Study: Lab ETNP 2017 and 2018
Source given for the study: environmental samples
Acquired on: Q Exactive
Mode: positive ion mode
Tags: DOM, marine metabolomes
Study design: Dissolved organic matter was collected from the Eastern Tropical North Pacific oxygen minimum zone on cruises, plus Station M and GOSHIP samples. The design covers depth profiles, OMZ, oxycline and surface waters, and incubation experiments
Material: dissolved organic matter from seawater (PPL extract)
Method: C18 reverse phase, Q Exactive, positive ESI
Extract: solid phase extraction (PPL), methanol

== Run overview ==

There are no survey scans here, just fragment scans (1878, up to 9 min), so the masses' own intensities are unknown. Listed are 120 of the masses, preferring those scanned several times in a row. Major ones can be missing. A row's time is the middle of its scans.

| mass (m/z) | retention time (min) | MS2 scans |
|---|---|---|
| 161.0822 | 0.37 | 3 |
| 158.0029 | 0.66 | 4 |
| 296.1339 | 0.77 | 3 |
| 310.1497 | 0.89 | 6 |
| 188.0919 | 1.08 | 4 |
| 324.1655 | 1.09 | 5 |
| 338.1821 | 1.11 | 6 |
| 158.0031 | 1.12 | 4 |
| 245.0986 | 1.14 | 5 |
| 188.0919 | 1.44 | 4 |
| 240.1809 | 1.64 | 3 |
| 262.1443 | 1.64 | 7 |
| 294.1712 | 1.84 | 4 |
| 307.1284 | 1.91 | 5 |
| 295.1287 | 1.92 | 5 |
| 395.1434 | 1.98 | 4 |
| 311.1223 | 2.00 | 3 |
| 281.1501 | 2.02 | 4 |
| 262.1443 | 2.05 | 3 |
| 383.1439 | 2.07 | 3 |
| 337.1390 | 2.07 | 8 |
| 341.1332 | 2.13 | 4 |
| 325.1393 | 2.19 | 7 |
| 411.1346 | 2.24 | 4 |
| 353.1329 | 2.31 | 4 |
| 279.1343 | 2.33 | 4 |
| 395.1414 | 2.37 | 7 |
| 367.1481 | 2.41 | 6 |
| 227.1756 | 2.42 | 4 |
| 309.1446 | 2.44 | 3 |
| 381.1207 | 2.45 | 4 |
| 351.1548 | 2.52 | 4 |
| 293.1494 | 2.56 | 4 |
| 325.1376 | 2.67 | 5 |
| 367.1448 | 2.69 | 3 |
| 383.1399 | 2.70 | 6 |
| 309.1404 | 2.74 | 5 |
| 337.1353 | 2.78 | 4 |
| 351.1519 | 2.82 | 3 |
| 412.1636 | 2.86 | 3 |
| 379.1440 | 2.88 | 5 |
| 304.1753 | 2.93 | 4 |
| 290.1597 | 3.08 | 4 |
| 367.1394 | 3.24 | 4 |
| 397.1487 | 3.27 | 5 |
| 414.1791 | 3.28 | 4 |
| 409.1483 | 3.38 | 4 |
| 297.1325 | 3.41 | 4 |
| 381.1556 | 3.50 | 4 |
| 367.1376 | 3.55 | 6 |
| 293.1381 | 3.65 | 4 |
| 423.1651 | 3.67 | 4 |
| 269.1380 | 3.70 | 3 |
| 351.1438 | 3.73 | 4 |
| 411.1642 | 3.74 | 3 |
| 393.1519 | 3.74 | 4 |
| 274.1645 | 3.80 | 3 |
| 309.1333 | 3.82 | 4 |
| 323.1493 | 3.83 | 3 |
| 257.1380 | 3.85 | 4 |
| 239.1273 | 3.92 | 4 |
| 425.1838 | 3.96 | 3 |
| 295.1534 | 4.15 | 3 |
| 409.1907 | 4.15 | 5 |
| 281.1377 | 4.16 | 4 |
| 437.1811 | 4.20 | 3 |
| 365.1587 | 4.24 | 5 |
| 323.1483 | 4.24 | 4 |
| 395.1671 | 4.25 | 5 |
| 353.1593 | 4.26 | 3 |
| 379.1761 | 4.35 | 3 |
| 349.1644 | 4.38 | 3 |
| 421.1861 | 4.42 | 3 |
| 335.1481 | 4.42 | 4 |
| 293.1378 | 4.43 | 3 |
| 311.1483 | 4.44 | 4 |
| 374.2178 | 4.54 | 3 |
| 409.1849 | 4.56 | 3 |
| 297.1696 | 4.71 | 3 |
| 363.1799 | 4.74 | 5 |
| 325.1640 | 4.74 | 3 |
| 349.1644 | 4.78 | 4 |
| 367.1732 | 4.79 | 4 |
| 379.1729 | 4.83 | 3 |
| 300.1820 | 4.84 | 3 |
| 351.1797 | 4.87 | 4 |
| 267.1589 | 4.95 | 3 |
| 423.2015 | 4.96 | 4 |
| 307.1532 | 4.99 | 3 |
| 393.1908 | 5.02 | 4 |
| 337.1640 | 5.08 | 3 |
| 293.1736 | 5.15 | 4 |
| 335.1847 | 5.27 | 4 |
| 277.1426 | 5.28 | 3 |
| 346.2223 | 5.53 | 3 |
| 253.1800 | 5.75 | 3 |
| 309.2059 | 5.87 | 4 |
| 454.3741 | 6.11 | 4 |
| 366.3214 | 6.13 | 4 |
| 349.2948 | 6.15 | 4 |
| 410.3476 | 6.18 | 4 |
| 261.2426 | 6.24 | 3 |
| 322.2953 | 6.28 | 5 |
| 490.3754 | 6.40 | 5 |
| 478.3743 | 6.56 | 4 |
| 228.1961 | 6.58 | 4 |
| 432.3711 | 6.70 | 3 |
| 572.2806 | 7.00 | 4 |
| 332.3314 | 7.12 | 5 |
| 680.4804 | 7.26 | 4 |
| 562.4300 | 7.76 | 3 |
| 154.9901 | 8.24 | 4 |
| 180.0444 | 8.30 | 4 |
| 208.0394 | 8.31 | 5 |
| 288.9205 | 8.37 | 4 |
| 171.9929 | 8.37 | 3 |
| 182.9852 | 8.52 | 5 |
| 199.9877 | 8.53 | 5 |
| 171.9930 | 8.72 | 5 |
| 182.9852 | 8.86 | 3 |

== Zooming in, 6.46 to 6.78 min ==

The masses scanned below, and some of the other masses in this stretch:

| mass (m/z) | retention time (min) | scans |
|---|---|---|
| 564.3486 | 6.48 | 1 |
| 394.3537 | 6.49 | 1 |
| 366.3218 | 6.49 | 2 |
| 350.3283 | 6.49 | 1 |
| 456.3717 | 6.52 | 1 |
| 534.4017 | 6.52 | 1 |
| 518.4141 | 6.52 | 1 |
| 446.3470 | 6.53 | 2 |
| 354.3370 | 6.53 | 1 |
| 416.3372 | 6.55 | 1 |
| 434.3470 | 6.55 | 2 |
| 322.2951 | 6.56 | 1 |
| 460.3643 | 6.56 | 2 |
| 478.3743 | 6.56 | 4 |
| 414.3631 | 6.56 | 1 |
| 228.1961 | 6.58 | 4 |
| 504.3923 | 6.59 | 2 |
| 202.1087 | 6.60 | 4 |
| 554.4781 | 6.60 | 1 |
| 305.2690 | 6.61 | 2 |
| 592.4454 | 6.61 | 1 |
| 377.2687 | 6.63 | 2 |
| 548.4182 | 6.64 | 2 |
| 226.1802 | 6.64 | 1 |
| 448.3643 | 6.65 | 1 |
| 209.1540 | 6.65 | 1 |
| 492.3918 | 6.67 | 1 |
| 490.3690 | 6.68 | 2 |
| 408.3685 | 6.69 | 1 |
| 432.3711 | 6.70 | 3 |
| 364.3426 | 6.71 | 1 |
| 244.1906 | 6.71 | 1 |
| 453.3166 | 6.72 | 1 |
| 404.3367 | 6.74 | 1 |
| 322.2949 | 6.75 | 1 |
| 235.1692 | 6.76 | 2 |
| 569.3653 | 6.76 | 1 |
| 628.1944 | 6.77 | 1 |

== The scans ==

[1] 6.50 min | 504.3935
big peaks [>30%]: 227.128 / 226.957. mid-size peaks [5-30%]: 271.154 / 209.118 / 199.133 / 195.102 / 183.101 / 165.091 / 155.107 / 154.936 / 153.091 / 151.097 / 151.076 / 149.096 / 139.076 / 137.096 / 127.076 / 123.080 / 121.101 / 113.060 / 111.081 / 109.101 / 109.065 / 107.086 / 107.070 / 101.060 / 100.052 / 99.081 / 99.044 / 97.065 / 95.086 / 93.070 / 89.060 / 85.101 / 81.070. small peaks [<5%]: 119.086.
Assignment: By mass alone: 155.107 C9H15O2+, 151.097 C6H15O4+, 149.096 C10H13O+, 137.096 C9H13O+, 127.076 C7H11O2+, 113.060 C6H9O2+, 111.081 C7H11O+, 109.101 C8H13+, 109.065 C7H9O+, 107.086 C8H11+, 107.070 C4H11O3+, 101.060 C5H9O2+, 99.081 C6H11O+, 99.044 C5H7O2+, 97.065 C6H9O+, 95.086 C7H11+, 93.070 C7H9+, 89.060 C4H9O2+, 85.101 C6H13+, 81.070 C6H9+.

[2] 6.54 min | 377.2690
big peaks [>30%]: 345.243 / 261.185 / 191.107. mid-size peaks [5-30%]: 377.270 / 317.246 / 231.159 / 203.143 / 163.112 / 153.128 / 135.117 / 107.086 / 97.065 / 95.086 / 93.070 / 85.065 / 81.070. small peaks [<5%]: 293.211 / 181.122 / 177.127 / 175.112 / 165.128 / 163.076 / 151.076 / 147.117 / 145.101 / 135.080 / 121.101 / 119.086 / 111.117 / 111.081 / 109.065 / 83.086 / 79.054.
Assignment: The ion is C23H37O4+. (p = 0.98).
Annotated peaks: 377.270: C23H37O4+ (precursor); 345.243: C22H33O3+ (loss of CH4O); 261.185: C17H25O2+; 231.159: C12H23O4+; 203.143: C14H19O+; 191.107: C12H15O2+; 177.127: C12H17O+; 163.112: C11H15O+; 153.128: C10H17O+; 145.101: C11H13+; 135.117: C10H15+; 107.086: C8H11+; 97.065: C6H9O+; 95.086: C7H11+; 93.070: C7H9+; 85.065: C5H9O+; 81.070: C6H9+; 79.054: C6H7+

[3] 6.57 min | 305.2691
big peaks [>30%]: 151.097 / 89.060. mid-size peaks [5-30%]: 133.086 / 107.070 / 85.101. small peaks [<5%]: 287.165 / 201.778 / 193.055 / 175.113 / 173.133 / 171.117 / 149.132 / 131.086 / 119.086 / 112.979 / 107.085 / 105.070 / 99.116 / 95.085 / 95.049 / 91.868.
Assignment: [M+H]+ of C17H36O4; a weak lead is 2-[2-(2-undecoxyethoxy)ethoxy]ethanol, CCCCCCCCCCCOCCOCCOCCO or something close to it. (p = 0.70). Likely class: Organooxygen compounds.
Annotated peaks: 151.097: C6H15O4+; 107.070: C4H11O3+; 85.101: C6H13+

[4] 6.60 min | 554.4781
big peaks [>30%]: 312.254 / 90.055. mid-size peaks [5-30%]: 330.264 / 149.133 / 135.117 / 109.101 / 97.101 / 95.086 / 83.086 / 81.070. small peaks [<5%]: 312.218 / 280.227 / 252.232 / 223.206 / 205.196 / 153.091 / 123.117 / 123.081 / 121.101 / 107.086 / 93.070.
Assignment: The ion is C33H64NO5+. (p = 1.00). Likely class: Carboxylic acids and derivatives.
Annotated peaks: 330.264: C18H36NO4+; 312.254: C18H34NO3+; 252.232: C16H30NO+; 149.133: C11H17+; 135.117: C10H15+; 109.101: C8H13+; 97.101: C7H13+; 95.086: C7H11+; 90.055: C3H8NO2+; 83.086: C6H11+; 81.070: C6H9+

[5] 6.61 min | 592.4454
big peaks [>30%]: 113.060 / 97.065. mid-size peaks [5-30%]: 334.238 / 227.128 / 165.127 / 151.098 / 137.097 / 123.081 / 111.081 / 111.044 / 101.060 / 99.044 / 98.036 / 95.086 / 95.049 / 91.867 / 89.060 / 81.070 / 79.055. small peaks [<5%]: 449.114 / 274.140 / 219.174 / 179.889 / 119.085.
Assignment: By mass alone: 165.127 C11H17O+, 137.097 C9H13O+, 113.060 C6H9O2+, 111.081 C7H11O+, 111.044 C6H7O2+, 101.060 C5H9O2+, 99.044 C5H7O2+, 97.065 C6H9O+, 95.086 C7H11+, 95.049 C6H7O+, 89.060 C4H9O2+, 81.070 C6H9+, 79.055 C6H7+.

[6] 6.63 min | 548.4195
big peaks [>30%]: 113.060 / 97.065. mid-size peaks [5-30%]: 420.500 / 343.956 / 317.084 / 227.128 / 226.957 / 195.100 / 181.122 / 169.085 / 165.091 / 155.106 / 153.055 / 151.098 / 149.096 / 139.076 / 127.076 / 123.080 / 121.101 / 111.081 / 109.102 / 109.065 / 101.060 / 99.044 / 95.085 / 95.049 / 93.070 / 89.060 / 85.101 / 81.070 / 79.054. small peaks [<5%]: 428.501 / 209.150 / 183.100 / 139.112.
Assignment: By mass alone: 153.055 C8H9O3+, 151.098 C7H11N4+, 149.096 C10H13O+, 139.076 C8H11O2+, 127.076 C7H11O2+, 113.060 C6H9O2+, 111.081 C7H11O+, 109.102 C8H13+, 109.065 C7H9O+, 101.060 C5H9O2+, 99.044 C5H7O2+, 97.065 C6H9O+, 95.085 C7H11+, 95.049 C6H7O+, 93.070 C7H9+, 89.060 C4H9O2+, 85.101 C6H13+, 81.070 C6H9+, 79.054 C6H7+.

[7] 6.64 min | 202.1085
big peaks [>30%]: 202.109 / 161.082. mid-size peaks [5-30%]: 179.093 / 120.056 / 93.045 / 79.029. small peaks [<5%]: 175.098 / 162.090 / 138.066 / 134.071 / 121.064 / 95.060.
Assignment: The ion is C10H12N5+. (p = 1.00).
Annotated peaks: 202.109: C10H12N5+ (precursor); 161.082: C8H9N4+ (loss of C2H3N); 134.071: C7H8N3+ (loss of C3H4N2); 120.056: C6H6N3+ (loss of C4H6N2); 93.045: C5H5N2+; 79.029: C4H3N2+

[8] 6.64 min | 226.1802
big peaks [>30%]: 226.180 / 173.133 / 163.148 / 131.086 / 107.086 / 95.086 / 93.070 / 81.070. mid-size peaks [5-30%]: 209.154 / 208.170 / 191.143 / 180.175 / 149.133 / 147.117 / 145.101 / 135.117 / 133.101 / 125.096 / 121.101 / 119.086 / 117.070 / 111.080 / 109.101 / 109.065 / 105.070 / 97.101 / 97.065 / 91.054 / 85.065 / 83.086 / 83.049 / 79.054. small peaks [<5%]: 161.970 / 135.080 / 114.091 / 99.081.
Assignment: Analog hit: Brassylic acid | O=C(O)CCCCCCCCCCCC(=O)O | [M+H-H2O]+ | delta -0.9840 | +HN -O. Ion formula C13H24NO2+. Likely change: O replaced by NH (such as acid to amide). The link is tentative.
Annotated peaks: 226.180: C13H24NO2+ (precursor); 209.154: C13H21O2+ (loss of NH3); 208.170: C13H22NO+ (loss of H2O); 191.143: C13H19O+ (loss of H2O + NH3); 180.175: C12H22N+ (loss of CH2O2); 173.133: C13H17+ (loss of 2 H2O + NH3); 163.148: C12H19+ (loss of CH5NO2); 149.133: C11H17+ (loss of C2H7NO2); 147.117: C11H15+; 145.101: C11H13+; 135.117: C10H15+ (loss of C3H9NO2); 131.086: C10H11+; 125.096: C8H13O+; 119.086: C9H11+; 117.070: C9H9+; 114.091: C6H12NO+; 111.080: C7H11O+; 109.101: C8H13+; 107.086: C8H11+; 105.070: C8H9+; 99.081: C6H11O+; 97.101: C7H13+; 97.065: C6H9O+; 95.086: C7H11+; 93.070: C7H9+; 91.054: C7H7+; 85.065: C5H9O+; 83.086: C6H11+; 83.049: C5H7O+; 81.070: C6H9+; 79.054: C6H7+

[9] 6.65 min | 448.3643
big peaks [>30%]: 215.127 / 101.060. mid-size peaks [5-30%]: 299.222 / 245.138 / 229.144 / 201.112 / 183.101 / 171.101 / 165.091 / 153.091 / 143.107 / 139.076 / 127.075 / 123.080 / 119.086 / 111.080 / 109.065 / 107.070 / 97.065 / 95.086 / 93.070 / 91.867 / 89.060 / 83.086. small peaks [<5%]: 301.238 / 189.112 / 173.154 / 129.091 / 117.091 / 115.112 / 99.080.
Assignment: Best ion formula, uncertain: C24H50NO6+. This scan alone may not settle the call. (p = 0.65).
Annotated peaks: 301.238: C17H33O4+; 245.138: C12H21O5+; 229.144: C12H21O4+; 215.127: C11H19O4+; 201.112: C10H17O4+; 183.101: C10H15O3+; 173.154: C10H21O2+; 171.101: C9H15O3+; 165.091: C10H13O2+; 153.091: C9H13O2+; 143.107: C8H15O2+; 139.076: C8H11O2+; 129.091: C7H13O2+; 127.075: C7H11O2+; 119.086: C9H11+; 111.080: C7H11O+; 109.065: C7H9O+; 107.070: C4H11O3+; 101.060: C5H9O2+; 99.080: C6H11O+; 97.065: C6H9O+; 95.086: C7H11+; 93.070: C7H9+; 83.086: C6H11+

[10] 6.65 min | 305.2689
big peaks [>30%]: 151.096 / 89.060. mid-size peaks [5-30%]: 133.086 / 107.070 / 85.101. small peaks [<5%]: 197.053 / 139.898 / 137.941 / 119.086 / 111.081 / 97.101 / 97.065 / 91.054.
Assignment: [M+H]+ of C17H36O4; a weak lead is 2-[2-(2-undecoxyethoxy)ethoxy]ethanol, CCCCCCCCCCCOCCOCCOCCO or something close to it. (p = 0.52). Likely class: Organooxygen compounds.
Candidates for C17H36O4 [M+H]+, with the chance of each: 2-[2-(2-undecoxyethoxy)ethoxy]ethanol, CCCCCCCCCCCOCCOCCOCCO 45%; 2-[2-[2-(8-methyldecoxy)ethoxy]ethoxy]ethanol, CCC(C)CCCCCCCOCCOCCOCCO 4%; 2-[2-[2-(2-methyldecoxy)ethoxy]ethoxy]ethanol, CCCCCCCCC(C)COCCOCCOCCO 3%; not listed 48%
Annotated peaks: 151.096: C6H15O4+; 107.070: C4H11O3+; 97.101: C7H13+; 91.054: C7H7+; 85.101: C6H13+

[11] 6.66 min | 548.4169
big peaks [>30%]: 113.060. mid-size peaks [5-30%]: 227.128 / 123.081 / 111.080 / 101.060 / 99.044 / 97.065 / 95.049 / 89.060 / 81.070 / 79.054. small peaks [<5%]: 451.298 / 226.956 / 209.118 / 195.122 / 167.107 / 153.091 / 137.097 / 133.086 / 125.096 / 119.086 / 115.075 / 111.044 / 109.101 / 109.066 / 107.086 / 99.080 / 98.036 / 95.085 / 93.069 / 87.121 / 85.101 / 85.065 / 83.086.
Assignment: By mass alone: 113.060 C6H9O2+, 111.080 C7H11O+, 101.060 C5H9O2+, 99.044 C5H7O2+, 97.065 C6H9O+, 95.049 C6H7O+, 89.060 C4H9O2+, 81.070 C6H9+, 79.054 C6H7+. Candidate ion formulas, none certain: C29H58NO8+ 0.28.

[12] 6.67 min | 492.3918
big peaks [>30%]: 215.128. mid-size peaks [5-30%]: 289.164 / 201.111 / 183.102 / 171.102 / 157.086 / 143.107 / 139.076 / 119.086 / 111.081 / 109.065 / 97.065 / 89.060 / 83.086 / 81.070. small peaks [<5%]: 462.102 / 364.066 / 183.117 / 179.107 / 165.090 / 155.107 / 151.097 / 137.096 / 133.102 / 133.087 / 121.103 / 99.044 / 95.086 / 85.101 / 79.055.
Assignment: By mass alone: 171.102 C9H15O3+, 157.086 C8H13O3+, 143.107 C8H15O2+, 119.086 C9H11+, 111.081 C7H11O+, 97.065 C6H9O+, 89.060 C4H9O2+, 83.086 C6H11+, 81.070 C6H9+.

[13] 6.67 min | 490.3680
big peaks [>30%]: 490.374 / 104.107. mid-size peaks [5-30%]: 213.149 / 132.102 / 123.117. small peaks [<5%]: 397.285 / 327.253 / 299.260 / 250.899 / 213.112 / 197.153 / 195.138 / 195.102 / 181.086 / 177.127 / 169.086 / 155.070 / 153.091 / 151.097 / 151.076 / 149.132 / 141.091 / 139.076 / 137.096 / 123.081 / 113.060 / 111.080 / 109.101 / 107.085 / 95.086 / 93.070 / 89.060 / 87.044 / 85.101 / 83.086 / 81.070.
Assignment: By mass alone: 155.070 C8H11O3+, 151.076 C9H11O2+, 149.132 C11H17+, 141.091 C8H13O2+, 137.096 C9H13O+, 132.102 C6H14NO2+, 123.117 C9H15+, 111.080 C7H11O+, 109.101 C8H13+, 107.085 C8H11+, 104.107 C5H14NO+, 95.086 C7H11+, 93.070 C7H9+, 89.060 C4H9O2+, 87.044 C4H7O2+, 85.101 C6H13+, 83.086 C6H11+, 81.070 C6H9+.

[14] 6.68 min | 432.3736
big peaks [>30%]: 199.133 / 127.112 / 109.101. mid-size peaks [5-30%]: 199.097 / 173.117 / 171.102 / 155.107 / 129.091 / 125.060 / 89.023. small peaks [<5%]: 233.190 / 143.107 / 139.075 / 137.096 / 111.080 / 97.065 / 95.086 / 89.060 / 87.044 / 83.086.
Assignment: By mass alone: 171.102 C9H15O3+, 155.107 C9H15O2+, 129.091 C7H13O2+, 127.112 C8H15O+, 125.060 C7H9O2+, 109.101 C8H13+, 89.023 C3H5O3+.

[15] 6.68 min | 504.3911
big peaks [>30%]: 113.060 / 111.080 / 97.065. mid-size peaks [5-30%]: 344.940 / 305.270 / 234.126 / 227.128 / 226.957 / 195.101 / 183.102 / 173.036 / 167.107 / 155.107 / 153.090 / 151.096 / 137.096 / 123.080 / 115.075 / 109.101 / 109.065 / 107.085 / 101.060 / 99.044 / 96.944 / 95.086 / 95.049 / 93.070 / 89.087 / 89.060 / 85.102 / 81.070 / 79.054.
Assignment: By mass alone: 155.107 C9H15O2+, 137.096 C9H13O+, 115.075 C6H11O2+, 113.060 C6H9O2+, 111.080 C7H11O+, 109.101 C8H13+, 109.065 C7H9O+, 107.085 C8H11+, 101.060 C5H9O2+, 99.044 C5H7O2+, 97.065 C6H9O+, 95.086 C7H11+, 95.049 C6H7O+, 93.070 C7H9+, 89.060 C4H9O2+, 85.102 C6H13+, 81.070 C6H9+, 79.054 C6H7+. Candidate ion formulas, none certain: C27H54NO7+ 0.33.

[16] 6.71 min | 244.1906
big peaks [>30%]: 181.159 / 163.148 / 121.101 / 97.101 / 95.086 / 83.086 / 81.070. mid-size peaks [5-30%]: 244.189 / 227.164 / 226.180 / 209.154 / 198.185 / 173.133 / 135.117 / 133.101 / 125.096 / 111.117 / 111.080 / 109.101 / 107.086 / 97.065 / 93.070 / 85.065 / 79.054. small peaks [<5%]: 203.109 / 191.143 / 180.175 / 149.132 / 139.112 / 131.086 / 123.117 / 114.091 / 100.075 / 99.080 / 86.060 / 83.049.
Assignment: The ion is C13H26NO3+. (p = 1.00).
Annotated peaks: 244.189: C13H26NO3+ (precursor); 227.164: C13H23O3+ (loss of NH3); 226.180: C13H24NO2+ (loss of H2O); 209.154: C13H21O2+ (loss of H2O + NH3); 198.185: C12H24NO+ (loss of CH2O2); 191.143: C13H19O+ (loss of 2 H2O + NH3); 181.159: C12H21O+ (loss of CH5NO2); 180.175: C12H22N+ (loss of CH2O2 + H2O); 173.133: C13H17+; 163.148: C12H19+; 149.132: C11H17+; 135.117: C10H15+; 133.101: C10H13+; 125.096: C8H13O+; 123.117: C9H15+; 114.091: C6H12NO+; 111.117: C8H15+; 111.080: C7H11O+; 109.101: C8H13+; 107.086: C8H11+; 100.075: C5H10NO+; 99.080: C6H11O+; 97.101: C7H13+; 97.065: C6H9O+; 95.086: C7H11+; 93.070: C7H9+; 85.065: C5H9O+; 83.086: C6H11+; 81.070: C6H9+; 79.054: C6H7+

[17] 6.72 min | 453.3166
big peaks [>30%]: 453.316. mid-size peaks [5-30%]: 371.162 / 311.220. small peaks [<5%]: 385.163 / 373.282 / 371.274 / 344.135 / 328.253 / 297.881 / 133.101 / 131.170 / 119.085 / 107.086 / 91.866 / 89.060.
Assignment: By mass alone: 133.101 C10H13+, 119.085 C9H11+, 107.086 C8H11+, 89.060 C4H9O2+.

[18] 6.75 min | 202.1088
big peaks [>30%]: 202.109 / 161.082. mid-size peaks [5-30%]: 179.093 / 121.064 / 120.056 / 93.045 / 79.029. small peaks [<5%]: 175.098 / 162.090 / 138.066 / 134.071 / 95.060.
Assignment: The ion is C10H12N5+. (p = 0.99).
Annotated peaks: 202.109: C10H12N5+ (precursor); 161.082: C8H9N4+ (loss of C2H3N); 120.056: C6H6N3+ (loss of C4H6N2); 93.045: C5H5N2+; 79.029: C4H3N2+

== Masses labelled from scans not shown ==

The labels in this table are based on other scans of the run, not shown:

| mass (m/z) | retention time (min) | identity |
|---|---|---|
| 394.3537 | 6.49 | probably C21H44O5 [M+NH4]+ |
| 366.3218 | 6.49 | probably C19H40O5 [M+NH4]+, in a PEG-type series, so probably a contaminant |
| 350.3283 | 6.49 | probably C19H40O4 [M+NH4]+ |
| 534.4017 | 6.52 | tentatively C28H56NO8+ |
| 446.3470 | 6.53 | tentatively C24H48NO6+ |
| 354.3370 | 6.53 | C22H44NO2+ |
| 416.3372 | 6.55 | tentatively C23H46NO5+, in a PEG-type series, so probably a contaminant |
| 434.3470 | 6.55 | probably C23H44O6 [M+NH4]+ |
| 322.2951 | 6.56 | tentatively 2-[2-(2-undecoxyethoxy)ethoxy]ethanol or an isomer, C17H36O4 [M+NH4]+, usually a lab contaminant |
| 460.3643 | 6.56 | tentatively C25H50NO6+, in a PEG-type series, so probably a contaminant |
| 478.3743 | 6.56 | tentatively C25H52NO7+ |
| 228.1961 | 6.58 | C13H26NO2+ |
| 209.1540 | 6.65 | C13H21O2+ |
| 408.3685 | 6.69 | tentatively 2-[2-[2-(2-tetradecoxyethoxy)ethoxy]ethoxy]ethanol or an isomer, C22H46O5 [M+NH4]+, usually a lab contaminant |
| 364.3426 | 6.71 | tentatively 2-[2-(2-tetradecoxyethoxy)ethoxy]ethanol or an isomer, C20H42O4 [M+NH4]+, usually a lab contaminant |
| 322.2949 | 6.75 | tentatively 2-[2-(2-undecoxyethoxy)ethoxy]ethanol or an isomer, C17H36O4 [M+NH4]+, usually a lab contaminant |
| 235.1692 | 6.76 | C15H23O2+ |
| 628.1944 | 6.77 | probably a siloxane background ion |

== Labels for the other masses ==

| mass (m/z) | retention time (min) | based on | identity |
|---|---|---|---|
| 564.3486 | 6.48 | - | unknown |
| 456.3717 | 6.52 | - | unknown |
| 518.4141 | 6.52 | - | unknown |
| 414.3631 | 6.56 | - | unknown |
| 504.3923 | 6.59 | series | likely an ethoxylated polymer, one of a series 44.026 Da apart in neutral mass |
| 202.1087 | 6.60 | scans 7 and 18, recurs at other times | C10H12N5+ (perhaps background, or a peak's tail) |
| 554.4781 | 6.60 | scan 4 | C33H64NO5+ |
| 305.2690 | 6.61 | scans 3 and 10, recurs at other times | tentatively 2-[2-(2-undecoxyethoxy)ethoxy]ethanol or an isomer, C17H36O4 [M+H]+, usually a lab contaminant (perhaps background, or a peak's tail) |
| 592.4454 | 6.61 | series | likely an ethoxylated polymer, one of a series 44.026 Da apart in neutral mass |
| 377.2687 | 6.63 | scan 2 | C23H37O4+ |
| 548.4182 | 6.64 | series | likely an ethoxylated polymer, one of a series 44.026 Da apart in neutral mass |
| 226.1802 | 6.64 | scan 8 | C13H24NO2+ |
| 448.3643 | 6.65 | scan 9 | tentatively C24H50NO6+ |
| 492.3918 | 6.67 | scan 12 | unknown |
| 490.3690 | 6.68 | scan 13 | unknown |
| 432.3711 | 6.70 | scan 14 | unknown |
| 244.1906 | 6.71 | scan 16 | C13H26NO3+ |
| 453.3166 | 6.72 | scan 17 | unknown |
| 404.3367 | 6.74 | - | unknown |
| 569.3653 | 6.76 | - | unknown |